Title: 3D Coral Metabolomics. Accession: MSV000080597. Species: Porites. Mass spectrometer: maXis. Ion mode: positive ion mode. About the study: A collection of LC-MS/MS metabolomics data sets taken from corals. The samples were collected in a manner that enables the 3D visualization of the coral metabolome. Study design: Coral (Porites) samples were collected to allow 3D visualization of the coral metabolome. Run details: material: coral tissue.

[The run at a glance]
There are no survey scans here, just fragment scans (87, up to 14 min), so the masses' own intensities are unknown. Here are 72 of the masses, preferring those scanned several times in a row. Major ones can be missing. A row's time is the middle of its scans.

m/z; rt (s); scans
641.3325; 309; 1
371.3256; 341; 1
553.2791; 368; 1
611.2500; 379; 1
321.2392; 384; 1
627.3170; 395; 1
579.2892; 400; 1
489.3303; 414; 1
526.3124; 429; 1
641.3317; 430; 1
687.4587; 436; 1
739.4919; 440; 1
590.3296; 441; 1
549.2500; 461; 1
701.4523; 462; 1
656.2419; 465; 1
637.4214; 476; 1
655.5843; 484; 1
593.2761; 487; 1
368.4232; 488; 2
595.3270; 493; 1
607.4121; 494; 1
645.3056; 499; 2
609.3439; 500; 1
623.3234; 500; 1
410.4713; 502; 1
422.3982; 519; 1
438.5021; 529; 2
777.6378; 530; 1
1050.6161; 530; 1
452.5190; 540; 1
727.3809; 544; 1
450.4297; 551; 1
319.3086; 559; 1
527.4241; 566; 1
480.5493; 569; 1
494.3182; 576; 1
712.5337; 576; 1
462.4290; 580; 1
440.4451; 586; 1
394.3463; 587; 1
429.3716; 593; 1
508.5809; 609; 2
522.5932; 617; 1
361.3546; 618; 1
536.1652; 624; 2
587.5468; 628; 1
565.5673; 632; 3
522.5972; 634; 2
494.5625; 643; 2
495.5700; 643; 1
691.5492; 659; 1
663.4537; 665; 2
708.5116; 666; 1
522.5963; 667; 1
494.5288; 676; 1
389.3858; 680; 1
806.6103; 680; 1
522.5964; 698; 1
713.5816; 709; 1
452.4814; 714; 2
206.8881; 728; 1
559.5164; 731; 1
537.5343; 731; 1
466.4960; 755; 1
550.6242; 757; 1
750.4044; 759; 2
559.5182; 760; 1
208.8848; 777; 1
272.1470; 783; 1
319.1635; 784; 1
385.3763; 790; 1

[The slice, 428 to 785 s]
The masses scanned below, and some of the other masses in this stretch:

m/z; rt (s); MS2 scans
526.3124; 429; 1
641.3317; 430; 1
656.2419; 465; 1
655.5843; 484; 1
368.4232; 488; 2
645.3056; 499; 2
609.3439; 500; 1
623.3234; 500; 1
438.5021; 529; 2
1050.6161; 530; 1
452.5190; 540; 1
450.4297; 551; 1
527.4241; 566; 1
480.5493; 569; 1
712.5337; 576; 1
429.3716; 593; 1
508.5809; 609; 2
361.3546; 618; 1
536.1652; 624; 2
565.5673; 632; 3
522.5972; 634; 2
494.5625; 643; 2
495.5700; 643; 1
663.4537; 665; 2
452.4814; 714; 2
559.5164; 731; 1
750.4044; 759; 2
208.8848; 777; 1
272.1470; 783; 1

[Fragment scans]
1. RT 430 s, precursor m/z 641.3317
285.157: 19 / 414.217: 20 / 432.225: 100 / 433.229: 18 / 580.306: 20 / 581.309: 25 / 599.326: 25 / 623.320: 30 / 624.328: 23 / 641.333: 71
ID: Losses from the precursor: H2O to 623.320, C2H4O2 to 581.309. Candidate ion formulas, none certain: C37H45N4O6+ 0.14.

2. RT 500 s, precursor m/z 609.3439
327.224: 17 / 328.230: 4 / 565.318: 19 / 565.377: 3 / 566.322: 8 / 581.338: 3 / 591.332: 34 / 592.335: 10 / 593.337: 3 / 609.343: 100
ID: Tentative composition C37H45N4O4+. (p = 0.59).
Peak formulas, by exact mass: 565.318 C35H41N4O3+; 591.332 C37H43N4O3+; 609.343 precursor

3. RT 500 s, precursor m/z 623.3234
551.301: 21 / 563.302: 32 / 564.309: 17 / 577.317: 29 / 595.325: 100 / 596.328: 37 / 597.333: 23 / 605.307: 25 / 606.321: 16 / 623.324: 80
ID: Tentative composition C37H43N4O5+. (p = 0.88). Class: Tetrapyrroles and derivatives.
Peak formulas, by exact mass: 551.301 C34H39N4O3+; 563.302 C35H39N4O3+; 577.317 C36H41N4O3+; 595.325 C36H43N4O4+; 623.324 precursor
Chance of each structure for C37H42N4O5 [M+H]+: CCc1c2c3[nH]c1cc1nc(cc4[nH]c(c(C)c5nc(c3C=C2O)C(CCC(=O)O)C5C)c(C)c4C(C)O)C(C=O)=C1CC(C)C, p=14%; CCc1c2c3[nH]c1cc1nc(cc4nc(c(C)c5[nH]c(c3C=C2O)C(CCC(=O)O)C5C)C(C)=C4C(C)O)C(C=O)=C1CC(C)C, p=6%; something else, p=80%

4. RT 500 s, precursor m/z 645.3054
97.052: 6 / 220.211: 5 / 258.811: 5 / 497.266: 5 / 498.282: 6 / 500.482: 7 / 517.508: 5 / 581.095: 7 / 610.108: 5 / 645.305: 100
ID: Tentative composition C37H42N4NaO5+. Another ion of the same compound would help confirm this.

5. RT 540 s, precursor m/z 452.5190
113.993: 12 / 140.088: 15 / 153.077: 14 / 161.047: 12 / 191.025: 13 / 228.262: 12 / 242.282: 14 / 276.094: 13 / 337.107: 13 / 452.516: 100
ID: Tentative composition C31H66N+. Much of the strong signal is not assigned to this ion.

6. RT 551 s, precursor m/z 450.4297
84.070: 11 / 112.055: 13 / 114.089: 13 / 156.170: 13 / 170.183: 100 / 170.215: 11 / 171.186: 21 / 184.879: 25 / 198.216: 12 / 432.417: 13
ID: Losses from the precursor: H2O to 432.417.

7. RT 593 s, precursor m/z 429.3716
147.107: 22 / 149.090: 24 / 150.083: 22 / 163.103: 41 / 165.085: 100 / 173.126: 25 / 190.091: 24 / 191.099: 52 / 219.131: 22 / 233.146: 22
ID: Composition C29H49O2+; not identified further. This scan alone may not settle the call. Much of the strong signal is not assigned to this ion.

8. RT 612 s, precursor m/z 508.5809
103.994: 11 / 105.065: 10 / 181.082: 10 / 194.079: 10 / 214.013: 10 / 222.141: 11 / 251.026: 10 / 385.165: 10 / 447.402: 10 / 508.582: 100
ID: Tentative composition C35H74N+.

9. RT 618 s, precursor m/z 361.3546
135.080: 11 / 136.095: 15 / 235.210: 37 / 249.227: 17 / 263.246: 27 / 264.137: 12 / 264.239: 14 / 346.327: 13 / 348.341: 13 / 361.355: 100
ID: Unassigned.

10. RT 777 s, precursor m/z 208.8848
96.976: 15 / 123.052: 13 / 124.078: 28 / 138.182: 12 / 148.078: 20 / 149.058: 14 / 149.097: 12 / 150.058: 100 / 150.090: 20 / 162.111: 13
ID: Not annotated.

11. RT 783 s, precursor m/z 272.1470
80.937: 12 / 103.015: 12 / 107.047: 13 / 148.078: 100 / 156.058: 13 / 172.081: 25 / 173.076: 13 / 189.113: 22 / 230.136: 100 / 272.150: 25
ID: Losses from the precursor: C2H2O to 230.136.

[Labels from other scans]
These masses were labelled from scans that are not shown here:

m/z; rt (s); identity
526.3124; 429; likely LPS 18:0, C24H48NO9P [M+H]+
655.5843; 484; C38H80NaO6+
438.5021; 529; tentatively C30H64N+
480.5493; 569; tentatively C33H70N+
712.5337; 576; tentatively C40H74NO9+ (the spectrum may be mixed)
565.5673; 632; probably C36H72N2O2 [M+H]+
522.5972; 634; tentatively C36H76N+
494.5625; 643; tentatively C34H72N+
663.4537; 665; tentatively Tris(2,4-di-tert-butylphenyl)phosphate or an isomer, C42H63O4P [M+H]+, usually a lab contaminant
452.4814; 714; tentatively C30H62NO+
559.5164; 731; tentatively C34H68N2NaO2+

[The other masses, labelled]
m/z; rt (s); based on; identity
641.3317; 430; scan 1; not assigned
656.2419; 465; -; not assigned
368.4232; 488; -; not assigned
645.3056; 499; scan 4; tentatively C37H42N4NaO5+
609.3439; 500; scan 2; tentatively C37H45N4O4+
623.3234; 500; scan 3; tentatively C37H43N4O5+
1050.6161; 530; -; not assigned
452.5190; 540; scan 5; tentatively C31H66N+ (the spectrum may be mixed)
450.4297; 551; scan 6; not assigned
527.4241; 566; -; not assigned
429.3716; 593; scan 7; probably C29H49O2+ (the spectrum may be mixed)
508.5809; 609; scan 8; tentatively C35H74N+
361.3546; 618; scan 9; not assigned
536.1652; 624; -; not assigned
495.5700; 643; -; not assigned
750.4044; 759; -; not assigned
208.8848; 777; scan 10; not assigned
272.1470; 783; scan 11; not assigned